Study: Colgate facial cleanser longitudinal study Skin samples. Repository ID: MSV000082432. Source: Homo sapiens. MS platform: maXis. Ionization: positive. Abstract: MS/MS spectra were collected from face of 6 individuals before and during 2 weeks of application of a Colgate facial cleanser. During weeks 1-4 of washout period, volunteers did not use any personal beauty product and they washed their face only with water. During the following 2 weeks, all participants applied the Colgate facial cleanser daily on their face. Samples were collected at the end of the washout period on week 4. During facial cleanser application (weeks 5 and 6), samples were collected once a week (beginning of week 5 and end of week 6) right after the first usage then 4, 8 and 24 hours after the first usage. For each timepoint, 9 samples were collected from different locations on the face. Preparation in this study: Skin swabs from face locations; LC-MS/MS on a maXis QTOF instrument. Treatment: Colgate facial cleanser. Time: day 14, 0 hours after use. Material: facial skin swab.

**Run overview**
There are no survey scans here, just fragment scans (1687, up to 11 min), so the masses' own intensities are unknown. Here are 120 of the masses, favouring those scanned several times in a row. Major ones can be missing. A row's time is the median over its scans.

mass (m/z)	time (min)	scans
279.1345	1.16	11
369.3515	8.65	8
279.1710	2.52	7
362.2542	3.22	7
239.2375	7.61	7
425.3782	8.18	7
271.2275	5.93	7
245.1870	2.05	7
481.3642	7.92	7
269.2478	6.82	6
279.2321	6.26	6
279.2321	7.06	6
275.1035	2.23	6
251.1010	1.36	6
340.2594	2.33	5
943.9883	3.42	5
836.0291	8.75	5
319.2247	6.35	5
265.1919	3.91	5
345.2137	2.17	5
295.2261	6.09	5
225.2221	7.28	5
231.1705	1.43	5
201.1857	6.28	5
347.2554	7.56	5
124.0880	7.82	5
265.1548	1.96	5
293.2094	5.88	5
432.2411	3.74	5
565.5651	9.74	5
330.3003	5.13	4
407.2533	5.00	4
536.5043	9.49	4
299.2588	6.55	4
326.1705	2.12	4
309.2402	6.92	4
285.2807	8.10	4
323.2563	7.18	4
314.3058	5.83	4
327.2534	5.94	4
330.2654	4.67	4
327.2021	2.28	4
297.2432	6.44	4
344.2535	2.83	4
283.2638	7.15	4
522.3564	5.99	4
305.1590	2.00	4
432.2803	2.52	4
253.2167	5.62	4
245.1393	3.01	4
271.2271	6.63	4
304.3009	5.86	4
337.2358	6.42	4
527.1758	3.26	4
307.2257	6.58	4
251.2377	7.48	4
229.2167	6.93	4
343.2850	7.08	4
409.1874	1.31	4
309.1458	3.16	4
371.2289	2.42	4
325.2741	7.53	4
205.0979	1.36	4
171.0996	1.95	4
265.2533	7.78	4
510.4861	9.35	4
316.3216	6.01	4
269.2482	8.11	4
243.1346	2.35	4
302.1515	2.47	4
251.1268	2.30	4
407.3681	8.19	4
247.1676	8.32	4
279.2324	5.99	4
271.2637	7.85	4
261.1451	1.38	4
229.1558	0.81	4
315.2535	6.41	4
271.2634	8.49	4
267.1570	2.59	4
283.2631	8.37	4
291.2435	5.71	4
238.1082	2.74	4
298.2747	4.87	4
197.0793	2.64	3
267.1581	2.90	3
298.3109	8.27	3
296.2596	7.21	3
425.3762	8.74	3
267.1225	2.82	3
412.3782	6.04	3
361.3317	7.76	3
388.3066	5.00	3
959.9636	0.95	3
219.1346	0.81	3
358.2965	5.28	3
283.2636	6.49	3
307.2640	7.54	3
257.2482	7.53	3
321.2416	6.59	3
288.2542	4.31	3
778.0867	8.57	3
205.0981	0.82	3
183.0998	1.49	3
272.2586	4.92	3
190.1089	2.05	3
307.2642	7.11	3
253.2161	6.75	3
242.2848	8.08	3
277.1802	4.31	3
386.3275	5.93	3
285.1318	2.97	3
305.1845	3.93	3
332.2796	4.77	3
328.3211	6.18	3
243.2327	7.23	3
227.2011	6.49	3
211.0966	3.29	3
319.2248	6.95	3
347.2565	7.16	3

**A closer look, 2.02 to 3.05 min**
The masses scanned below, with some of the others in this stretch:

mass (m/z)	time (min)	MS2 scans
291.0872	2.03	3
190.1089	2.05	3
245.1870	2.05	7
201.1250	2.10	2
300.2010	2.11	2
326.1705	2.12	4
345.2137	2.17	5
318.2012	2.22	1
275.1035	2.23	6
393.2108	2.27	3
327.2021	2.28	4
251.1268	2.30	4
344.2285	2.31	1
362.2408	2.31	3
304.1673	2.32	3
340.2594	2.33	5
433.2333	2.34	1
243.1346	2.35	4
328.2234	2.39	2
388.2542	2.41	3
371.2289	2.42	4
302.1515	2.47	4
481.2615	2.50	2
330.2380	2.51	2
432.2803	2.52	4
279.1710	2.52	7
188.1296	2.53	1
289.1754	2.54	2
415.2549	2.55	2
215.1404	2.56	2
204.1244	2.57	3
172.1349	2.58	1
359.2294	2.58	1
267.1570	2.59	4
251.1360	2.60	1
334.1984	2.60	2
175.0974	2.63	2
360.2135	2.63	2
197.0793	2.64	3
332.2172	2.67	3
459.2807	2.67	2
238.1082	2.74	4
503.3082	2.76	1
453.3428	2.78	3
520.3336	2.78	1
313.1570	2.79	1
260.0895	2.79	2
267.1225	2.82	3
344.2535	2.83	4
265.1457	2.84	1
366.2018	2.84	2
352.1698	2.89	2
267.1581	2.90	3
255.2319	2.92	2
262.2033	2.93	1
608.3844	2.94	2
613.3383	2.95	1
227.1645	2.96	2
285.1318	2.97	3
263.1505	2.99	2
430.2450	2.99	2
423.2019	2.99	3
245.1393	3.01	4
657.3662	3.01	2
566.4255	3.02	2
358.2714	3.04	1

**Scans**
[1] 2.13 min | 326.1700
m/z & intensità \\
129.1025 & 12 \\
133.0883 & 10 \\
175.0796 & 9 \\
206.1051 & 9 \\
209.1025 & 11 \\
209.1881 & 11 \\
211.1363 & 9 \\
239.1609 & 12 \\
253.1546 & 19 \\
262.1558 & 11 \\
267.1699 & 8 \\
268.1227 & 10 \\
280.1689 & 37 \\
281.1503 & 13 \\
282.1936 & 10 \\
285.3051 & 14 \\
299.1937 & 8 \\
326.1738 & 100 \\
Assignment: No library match. No formula scored well. Mass differences fit CH3NO to 281.1503, CH2O2 + H2O to 262.1558.

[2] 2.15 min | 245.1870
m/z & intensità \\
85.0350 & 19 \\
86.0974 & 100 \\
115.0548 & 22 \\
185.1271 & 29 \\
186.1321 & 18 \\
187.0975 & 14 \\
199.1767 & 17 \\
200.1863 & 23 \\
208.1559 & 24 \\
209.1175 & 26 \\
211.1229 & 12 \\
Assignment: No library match. Ranked ion formulas (unconfirmed): C12H25N2O3+, score 0.12. Small ions: 86.0974 C5H12N+. Often a marker: 86.0974 (leucine or isoleucine immonium); isomers are possible.

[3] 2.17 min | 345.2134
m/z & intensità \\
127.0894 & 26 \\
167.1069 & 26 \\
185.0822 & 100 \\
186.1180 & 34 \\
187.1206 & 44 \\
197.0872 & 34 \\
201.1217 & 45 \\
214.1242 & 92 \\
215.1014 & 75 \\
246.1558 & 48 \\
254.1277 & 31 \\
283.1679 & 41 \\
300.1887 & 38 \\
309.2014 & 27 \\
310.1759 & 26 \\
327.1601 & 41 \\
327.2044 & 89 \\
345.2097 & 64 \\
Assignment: Ion formula probably C15H29N4O5+. This scan alone may not settle the call. Estimated probability 0.77.
Fragment ions:
- m/z 167.1069 C10H15O2+
- m/z 185.0822 C10H9N4+
- m/z 197.0872 C4H13N4O5+
- m/z 201.1217 C9H17N2O3+
- m/z 215.1014 C9H15N2O4+
- m/z 310.1759 C15H24N3O4+
- m/z 327.2044 C15H27N4O4+
- m/z 345.2097 C15H29N4O5+ (precursor)

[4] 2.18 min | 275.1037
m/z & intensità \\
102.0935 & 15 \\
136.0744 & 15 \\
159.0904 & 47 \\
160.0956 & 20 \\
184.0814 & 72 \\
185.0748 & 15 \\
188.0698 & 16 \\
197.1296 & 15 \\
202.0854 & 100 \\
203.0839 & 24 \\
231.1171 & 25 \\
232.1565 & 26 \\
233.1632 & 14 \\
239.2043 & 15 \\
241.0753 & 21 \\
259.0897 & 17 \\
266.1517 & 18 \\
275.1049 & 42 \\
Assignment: Ion formula probably C14H15N2O4+. This scan alone may not settle the call. Some main peaks are unassigned, so the spectrum may be mixed.

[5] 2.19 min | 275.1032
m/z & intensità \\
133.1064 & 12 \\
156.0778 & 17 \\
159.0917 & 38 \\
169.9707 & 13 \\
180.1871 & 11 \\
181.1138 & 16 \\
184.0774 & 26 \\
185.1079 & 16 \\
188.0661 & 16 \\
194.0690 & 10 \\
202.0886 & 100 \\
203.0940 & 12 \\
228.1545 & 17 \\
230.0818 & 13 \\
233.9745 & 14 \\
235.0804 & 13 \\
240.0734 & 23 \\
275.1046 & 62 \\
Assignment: Ion formula C14H15N2O4+; adduct and structure open. This scan alone may not settle the call. Some main peaks are unassigned, so the spectrum may be mixed.

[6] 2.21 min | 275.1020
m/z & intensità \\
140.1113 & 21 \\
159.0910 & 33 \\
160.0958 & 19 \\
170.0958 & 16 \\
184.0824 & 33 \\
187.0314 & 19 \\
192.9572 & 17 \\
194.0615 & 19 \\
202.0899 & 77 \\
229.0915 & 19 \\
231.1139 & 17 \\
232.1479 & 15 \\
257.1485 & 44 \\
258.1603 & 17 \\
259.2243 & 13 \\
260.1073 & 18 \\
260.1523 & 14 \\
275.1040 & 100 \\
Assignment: Ion formula C14H15N2O4+; adduct and structure open. This scan alone may not settle the call. Some main peaks are unassigned, so the spectrum may be mixed.

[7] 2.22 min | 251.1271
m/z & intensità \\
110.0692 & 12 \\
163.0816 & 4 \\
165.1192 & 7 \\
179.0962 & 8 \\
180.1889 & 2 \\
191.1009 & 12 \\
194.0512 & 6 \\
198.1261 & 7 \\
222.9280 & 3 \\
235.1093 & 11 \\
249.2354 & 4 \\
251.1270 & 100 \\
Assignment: Ion formula probably C14H19O4+. This scan alone may not settle the call.

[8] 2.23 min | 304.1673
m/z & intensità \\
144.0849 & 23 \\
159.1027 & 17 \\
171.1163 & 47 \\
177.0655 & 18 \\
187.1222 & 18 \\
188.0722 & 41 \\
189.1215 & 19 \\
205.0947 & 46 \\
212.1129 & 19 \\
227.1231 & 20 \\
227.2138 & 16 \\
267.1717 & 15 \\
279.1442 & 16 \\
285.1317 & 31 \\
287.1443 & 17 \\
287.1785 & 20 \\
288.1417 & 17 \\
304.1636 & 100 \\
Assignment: Ion formula probably C16H22N3O3+. This scan alone may not settle the call.

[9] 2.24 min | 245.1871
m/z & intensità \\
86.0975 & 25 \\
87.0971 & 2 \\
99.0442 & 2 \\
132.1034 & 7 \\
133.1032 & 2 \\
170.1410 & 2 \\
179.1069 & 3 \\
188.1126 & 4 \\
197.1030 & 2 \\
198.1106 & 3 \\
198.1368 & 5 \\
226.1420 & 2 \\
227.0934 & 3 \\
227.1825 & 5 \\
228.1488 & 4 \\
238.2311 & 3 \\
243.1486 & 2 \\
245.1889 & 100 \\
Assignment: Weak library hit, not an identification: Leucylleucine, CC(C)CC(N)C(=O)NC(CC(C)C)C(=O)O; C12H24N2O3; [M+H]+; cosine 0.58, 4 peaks. No formula scored well. Small ions: 86.0975 C5H12N+. Often a marker: 86.0975 (leucine or isoleucine immonium); isomers are possible.

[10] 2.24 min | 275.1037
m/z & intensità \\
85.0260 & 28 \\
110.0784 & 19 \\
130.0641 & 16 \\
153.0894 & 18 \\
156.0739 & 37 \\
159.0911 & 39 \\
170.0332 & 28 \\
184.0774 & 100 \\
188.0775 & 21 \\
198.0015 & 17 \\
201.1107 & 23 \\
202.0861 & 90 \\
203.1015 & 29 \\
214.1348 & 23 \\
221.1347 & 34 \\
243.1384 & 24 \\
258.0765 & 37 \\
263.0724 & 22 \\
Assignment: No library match. No formula scored well. Mass differences fit NH3 to 258.0765. Small ions: 159.0911 C10H11N2+. Often a marker: 159.0911 (tryptophan immonium); isomers are possible.

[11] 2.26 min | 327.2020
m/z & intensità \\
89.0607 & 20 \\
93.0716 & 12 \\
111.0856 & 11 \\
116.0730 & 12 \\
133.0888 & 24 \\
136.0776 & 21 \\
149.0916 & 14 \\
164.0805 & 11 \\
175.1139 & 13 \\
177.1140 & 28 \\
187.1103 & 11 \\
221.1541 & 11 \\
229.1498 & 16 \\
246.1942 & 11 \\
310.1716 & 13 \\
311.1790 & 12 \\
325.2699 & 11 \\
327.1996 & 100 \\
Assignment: Ion formula C14H31O8+; adduct and structure open. This scan alone may not settle the call. Some main peaks are unassigned, so the spectrum may be mixed.

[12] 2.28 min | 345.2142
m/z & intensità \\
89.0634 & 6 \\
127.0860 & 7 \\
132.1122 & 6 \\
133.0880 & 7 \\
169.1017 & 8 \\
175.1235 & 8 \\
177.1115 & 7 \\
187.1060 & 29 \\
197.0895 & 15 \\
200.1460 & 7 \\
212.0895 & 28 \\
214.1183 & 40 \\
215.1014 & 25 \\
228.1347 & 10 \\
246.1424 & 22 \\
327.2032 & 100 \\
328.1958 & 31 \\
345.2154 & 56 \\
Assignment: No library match. No formula scored well. Mass differences fit H2O to 327.2032. Small ions: 132.1122 C5H14N3O+.

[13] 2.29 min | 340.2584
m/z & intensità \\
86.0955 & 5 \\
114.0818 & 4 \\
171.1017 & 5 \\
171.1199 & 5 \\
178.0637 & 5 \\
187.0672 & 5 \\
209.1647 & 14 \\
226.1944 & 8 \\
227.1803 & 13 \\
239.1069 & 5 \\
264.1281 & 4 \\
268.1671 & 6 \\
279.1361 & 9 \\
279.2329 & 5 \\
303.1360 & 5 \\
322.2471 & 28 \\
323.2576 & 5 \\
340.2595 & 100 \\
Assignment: Ion C18H34N3O3+, likely [M+H]+ of C18H33N3O3; structure open. This scan alone may not settle the call. Estimated probability 0.72.
Fragment ions:
- m/z 86.0955 C5H12N+
- m/z 171.1017 C9H15O3+
- m/z 209.1647 C12H21N2O+
- m/z 227.1803 C17H23+
- m/z 268.1671 C13H22N3O3+
- m/z 322.2471 C18H32N3O2+
- m/z 340.2595 C18H34N3O3+ (precursor)

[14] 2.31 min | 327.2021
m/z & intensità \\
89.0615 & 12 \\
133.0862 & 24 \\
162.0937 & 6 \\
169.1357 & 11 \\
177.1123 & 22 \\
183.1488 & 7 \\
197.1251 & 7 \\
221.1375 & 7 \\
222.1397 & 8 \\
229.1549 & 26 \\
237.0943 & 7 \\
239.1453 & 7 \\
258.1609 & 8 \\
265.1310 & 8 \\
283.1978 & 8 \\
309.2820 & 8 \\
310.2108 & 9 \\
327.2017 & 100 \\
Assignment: Ion formula C14H31O8+; adduct and structure open. This scan alone may not settle the call.

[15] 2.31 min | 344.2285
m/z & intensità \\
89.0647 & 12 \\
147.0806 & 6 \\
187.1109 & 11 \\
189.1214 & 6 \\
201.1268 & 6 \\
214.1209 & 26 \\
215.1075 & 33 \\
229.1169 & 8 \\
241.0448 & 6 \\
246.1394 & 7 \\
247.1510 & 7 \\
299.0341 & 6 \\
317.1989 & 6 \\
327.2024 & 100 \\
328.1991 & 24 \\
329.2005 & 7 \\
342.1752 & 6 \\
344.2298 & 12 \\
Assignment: [M+NH4]+ of C14H30O8; best candidate, uncertain: heptaethylene glycol, OCCOCCOCCOCCOCCOCCOCCO. This scan alone may not settle the call. Estimated probability 0.56.
Fragment ions:
- m/z 147.0806 C10H11O+
- m/z 187.1109 C13H15O+
- m/z 327.2024 C14H31O8+
- m/z 344.2298 C14H34NO8+ (precursor)
Candidates for C14H30O8 [M+NH4]+, with the chance of each:
- heptaethylene glycol, OCCOCCOCCOCCOCCOCCOCCO (56%)
- something else (44%)

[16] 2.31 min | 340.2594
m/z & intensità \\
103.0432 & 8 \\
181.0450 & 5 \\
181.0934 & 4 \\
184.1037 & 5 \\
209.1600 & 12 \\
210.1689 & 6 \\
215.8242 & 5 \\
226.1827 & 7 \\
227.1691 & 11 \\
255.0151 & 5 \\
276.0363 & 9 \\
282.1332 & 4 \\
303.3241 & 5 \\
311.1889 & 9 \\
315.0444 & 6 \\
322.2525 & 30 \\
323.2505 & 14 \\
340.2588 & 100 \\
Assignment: Ion formula probably C18H34N3O3+. This scan alone may not settle the call.

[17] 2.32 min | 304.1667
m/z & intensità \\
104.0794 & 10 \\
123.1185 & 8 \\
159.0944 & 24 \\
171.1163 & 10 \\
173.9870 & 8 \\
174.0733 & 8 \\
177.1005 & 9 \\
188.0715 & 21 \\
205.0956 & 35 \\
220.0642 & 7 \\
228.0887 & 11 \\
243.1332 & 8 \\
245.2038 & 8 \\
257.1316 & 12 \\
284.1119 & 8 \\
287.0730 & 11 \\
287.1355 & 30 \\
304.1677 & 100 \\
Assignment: [M+H]+ of C16H21N3O3; a weak lead is Val-trp, CC(C)C(N)C(=O)NC(Cc1c[nH]c2ccccc12)C(=O)O or something close to it.

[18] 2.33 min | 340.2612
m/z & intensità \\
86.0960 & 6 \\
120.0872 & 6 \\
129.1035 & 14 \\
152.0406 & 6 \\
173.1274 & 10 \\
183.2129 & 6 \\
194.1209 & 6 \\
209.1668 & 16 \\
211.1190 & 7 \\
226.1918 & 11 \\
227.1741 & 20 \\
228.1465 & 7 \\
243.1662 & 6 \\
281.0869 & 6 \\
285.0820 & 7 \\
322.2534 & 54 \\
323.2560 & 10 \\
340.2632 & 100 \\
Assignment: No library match. No formula scored well. Small ions: 86.0960 C5H12N+.

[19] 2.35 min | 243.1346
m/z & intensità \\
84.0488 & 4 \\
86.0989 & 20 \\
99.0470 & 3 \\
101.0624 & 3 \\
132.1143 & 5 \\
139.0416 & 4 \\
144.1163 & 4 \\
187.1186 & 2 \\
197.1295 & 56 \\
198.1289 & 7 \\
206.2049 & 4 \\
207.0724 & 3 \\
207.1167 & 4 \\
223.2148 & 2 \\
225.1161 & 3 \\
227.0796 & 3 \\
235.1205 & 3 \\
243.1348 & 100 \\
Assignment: Ion C11H19N2O4+, likely [M+H]+ of C11H18N2O4; structure open. Estimated probability 0.92. Likely class: Carboxylic acids and derivatives. This scan alone may not settle the call.
Fragment ions:
- m/z 197.1295 C10H17N2O2+
- m/z 243.1348 C11H19N2O4+ (precursor)
Candidates for C11H18N2O4 [M+H]+, with the chance of each:
- Pyroglutamylleucine, CC(C)CC(NC(=O)C1CCC(=O)N1)C(=O)O (32%)
- 2-[(5-oxopyrrolidine-2-carbonyl)amino]hexanoic acid, CCCCC(NC(=O)C1CCC(=O)N1)C(=O)O (7%)
- PyroglutamylIsoleucine, CCC(C)C(NC(=O)C1CCC(=O)N1)C(=O)O (5%)
- something else (56%)

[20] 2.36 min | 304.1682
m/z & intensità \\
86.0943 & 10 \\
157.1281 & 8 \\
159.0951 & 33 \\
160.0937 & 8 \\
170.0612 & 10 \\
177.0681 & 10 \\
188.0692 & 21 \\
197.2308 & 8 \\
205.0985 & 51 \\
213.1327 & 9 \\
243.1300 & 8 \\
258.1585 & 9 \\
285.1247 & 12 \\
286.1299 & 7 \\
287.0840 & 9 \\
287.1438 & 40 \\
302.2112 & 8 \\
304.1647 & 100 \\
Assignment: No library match. Ranked ion formulas (unconfirmed): C13H26N3O3S+, score 0.26.

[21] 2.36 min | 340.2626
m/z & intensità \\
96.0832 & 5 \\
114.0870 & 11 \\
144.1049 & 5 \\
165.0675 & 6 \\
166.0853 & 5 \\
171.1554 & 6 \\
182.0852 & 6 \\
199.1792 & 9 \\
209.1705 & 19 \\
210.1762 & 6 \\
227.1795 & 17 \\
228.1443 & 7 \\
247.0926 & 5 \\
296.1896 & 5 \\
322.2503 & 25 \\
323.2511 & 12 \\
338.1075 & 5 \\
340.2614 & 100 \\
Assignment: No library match. No formula scored well. Mass differences fit H2O to 322.2503.

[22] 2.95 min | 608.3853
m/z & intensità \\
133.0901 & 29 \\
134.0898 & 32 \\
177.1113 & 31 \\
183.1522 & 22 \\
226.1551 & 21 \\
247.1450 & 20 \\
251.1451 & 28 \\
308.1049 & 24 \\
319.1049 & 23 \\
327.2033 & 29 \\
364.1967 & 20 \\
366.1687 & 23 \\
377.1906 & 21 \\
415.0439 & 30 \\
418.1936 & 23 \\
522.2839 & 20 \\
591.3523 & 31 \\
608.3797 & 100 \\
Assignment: Ion formula C26H58NO14+; adduct and structure open. This scan alone may not settle the call.

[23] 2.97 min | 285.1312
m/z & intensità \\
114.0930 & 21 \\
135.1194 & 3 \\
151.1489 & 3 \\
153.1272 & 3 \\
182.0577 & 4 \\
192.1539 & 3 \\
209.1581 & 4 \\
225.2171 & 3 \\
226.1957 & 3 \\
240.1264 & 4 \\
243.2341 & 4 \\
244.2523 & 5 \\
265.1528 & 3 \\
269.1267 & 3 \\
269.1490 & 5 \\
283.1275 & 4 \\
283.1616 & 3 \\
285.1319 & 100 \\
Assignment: Ion formula probably C12H22NaO6+. Another ion of the same compound would help confirm this.

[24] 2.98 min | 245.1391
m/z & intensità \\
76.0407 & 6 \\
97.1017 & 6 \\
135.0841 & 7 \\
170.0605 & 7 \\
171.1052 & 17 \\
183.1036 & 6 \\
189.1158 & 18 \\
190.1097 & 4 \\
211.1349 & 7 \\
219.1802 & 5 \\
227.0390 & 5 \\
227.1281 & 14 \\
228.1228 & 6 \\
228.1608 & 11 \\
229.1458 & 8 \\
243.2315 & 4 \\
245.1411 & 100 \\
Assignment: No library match. Ranked ion formulas (unconfirmed): C13H17N4O+, score 0.89. If right, neutral C13H16N4O, [M+H]+. Assuming C13H17N4O+: fragments: 227.1281 C13H15N4+, 170.0605 C11H8NO+, 97.1017 C7H13+. Mass differences fit H2O to 227.1281.

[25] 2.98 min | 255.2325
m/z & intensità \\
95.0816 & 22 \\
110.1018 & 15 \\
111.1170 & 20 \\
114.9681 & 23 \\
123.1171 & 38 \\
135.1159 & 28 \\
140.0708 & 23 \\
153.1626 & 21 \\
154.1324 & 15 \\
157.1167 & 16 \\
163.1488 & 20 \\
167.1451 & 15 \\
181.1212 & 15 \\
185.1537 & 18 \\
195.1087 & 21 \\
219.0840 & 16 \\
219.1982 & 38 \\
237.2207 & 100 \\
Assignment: Ion C16H31O2+, likely [M+H]+ of C16H30O2; structure open.

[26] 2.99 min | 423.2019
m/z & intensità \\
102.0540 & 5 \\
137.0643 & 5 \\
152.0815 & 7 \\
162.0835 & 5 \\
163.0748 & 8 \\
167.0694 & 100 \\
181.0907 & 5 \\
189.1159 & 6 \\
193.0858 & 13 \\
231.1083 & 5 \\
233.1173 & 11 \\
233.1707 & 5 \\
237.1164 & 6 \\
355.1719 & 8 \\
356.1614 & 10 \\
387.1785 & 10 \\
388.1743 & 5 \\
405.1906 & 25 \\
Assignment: Ion formula probably C22H31O8+. Estimated probability 0.60.
Fragment ions:
- m/z 163.0748 C10H11O2+
- m/z 167.0694 C9H11O3+
- m/z 193.0858 C11H13O3+
- m/z 233.1173 C14H17O3+
- m/z 355.1719 C18H27O7+
- m/z 387.1785 C22H27O6+
- m/z 405.1906 C22H29O7+
Candidates for C22H30O8 [M+H]+, with the chance of each:
- 5,5'-Dimethoxysecoisolariciresinol, COc1cc(CC(CO)C(CO)Cc2cc(OC)c(O)c(OC)c2)cc(OC)c1O (38%)
- 1,4-bis(3,4,5-trimethoxyphenyl)butane-1,4-diol, COc1cc(C(O)CCC(O)c2cc(OC)c(OC)c(OC)c2)cc(OC)c1OC (3%)
- something else (59%)

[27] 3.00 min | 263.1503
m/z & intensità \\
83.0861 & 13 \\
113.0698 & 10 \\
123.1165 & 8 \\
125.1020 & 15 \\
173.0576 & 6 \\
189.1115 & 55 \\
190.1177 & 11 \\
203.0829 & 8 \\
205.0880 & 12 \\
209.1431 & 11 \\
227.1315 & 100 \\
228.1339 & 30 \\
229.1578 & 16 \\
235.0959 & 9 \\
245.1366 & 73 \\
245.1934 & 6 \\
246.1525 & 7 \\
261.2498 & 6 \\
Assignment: Ion formula probably C12H23O6+. This scan alone may not settle the call.

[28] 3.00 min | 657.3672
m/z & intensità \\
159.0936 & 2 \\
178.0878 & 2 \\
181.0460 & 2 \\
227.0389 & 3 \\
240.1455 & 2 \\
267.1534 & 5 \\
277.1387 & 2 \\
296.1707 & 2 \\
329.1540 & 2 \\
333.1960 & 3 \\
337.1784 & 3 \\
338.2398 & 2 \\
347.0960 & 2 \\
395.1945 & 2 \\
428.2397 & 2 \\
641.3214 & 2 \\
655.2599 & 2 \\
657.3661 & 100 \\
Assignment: Ion formula probably C28H58NaO15+. Another ion of the same compound would help confirm this.

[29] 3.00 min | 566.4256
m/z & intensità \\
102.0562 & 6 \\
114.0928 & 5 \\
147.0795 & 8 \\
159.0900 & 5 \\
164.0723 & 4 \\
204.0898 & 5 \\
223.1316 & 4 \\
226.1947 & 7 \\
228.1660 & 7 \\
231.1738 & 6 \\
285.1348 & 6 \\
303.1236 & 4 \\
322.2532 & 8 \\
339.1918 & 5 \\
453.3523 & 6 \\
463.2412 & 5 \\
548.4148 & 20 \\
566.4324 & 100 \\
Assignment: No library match. No formula scored well. Mass differences fit H2O to 548.4148.

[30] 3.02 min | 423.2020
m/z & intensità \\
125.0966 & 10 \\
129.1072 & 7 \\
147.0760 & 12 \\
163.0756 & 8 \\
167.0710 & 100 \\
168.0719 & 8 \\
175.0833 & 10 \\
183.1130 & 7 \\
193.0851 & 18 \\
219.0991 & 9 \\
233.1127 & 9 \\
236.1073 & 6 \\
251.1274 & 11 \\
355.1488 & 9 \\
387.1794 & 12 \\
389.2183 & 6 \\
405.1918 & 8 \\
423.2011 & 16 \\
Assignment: Ion formula probably C22H31O8+. Estimated probability 0.58.
Fragment ions:
- m/z 125.0966 C8H13O+
- m/z 163.0756 C10H11O2+
- m/z 167.0710 C9H11O3+
- m/z 193.0851 C11H13O3+
- m/z 251.1274 C14H19O4+
- m/z 387.1794 C22H27O6+
- m/z 405.1918 C22H29O7+
- m/z 423.2011 C22H31O8+ (precursor)
Candidates for C22H30O8 [M+H]+, with the chance of each:
- 5,5'-Dimethoxysecoisolariciresinol, COc1cc(CC(CO)C(CO)Cc2cc(OC)c(O)c(OC)c2)cc(OC)c1O (35%)
- OCCCCC(Cc1cc(O)c(O)c(O)c1)C(CCO)Cc1cc(O)c(O)c(O)c1 (3%)
- something else (62%)

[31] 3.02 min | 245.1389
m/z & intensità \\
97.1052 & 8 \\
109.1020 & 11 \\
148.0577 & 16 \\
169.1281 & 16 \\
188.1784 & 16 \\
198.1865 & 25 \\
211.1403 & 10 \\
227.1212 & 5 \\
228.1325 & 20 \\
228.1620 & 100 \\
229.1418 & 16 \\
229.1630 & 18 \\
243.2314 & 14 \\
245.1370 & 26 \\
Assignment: Ion formula probably C12H21O5+. This scan alone may not settle the call. Some main peaks are unassigned, so the spectrum may be mixed.

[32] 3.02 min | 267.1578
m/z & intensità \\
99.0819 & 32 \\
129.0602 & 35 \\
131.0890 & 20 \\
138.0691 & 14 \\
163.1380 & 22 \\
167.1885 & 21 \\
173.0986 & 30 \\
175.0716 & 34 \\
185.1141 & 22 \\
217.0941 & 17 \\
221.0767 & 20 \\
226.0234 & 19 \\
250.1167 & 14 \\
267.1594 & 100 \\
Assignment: Ion formula C15H23O4+; adduct and structure open. This scan alone may not settle the call. Some main peaks are unassigned, so the spectrum may be mixed.

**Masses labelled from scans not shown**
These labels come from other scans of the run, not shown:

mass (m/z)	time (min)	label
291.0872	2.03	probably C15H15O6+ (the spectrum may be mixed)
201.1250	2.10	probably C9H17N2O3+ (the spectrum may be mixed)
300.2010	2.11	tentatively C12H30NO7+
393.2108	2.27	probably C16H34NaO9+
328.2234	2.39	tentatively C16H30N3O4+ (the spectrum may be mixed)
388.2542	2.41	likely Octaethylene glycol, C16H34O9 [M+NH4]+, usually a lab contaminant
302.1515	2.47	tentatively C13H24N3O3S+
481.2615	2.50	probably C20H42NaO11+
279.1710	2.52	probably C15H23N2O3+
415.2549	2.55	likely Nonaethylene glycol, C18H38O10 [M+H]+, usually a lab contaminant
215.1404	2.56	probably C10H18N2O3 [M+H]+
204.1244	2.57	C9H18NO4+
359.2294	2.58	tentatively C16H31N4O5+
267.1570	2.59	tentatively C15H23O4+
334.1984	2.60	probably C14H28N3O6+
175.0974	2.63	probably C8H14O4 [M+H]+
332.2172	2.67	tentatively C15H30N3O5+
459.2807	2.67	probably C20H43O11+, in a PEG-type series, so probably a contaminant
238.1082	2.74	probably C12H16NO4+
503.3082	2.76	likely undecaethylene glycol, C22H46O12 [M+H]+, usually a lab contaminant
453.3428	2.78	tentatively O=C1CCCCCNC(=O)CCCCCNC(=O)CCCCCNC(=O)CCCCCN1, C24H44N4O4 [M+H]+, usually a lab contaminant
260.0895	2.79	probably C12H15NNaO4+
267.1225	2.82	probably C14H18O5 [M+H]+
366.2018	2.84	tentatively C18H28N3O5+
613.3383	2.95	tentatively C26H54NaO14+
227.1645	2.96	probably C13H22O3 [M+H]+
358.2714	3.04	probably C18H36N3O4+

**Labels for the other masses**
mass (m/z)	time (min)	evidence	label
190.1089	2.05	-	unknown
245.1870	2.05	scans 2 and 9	unknown
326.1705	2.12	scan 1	unknown
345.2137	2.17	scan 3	tentatively C15H29N4O5+
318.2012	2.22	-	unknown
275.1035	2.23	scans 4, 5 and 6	tentatively C14H15N2O4+ (the spectrum may be mixed)
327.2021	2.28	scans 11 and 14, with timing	probably [M+H]+ of the molecule that gives 344.2285 (tentatively heptaethylene glycol), usually a lab contaminant
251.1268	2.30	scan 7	tentatively C14H19O4+
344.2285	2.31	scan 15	tentatively heptaethylene glycol, C14H30O8 [M+NH4]+, usually a lab contaminant
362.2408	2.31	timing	probably [M+Na]+ of the molecule that gives 340.2594 (C18H33N3O3)
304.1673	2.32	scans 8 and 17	tentatively Val-trp or an isomer, C16H21N3O3 [M+H]+
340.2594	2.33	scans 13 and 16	probably C18H33N3O3 [M+H]+
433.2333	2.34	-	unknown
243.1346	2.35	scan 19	probably C11H18N2O4 [M+H]+
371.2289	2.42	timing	probably [M+H]+ of the molecule that gives 388.2542 (likely Octaethylene glycol), usually a lab contaminant
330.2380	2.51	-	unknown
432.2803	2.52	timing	probably [M+NH4]+ of the molecule that gives 415.2549 (likely Nonaethylene glycol), usually a lab contaminant
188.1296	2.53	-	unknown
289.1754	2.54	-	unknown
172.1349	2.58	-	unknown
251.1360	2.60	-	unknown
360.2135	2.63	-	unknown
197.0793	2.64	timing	probably [M+Na]+ of the molecule that gives 175.0974 (C8H14O4)
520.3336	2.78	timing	probably [M+NH4]+ of the molecule that gives 503.3082 (likely undecaethylene glycol), usually a lab contaminant
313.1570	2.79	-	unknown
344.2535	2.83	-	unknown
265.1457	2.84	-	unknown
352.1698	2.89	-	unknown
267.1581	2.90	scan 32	probably C15H23O4+ (the spectrum may be mixed)
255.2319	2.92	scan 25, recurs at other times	probably C16H30O2 [M+H]+ (perhaps background, or a peak's tail)
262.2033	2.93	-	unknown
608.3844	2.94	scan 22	probably C26H58NO14+
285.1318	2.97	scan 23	tentatively C12H22NaO6+
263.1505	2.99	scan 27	tentatively C12H23O6+
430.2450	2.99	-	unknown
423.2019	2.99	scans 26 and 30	tentatively C22H31O8+
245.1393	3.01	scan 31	tentatively C12H21O5+ (the spectrum may be mixed)
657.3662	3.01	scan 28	tentatively C28H58NaO15+
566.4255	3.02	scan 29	unknown

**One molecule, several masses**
- At 2.31 min, 2 masses probably come from one molecule, tentatively heptaethylene glycol (C14H30O8), usually a lab contaminant: 344.2285 [M+NH4]+ and 327.2021 [M+H]+.
- At 2.33 min, 2 masses probably come from one molecule, C18H33N3O3: 340.2594 [M+H]+ and 362.2408 [M+Na]+.
- At 2.41 min, 2 masses probably come from one molecule, likely Octaethylene glycol (C16H34O9), usually a lab contaminant: 388.2542 [M+NH4]+ and 371.2289 [M+H]+.
- At 2.55 min, 2 masses probably come from one molecule, likely Nonaethylene glycol (C18H38O10), usually a lab contaminant: 415.2549 [M+H]+ and 432.2803 [M+NH4]+.
- At 2.63 min, 2 masses probably come from one molecule, C8H14O4: 175.0974 [M+H]+ and 197.0793 [M+Na]+.
- At 2.76 min, 2 masses probably come from one molecule, likely undecaethylene glycol (C22H46O12), usually a lab contaminant: 503.3082 [M+H]+ and 520.3336 [M+NH4]+.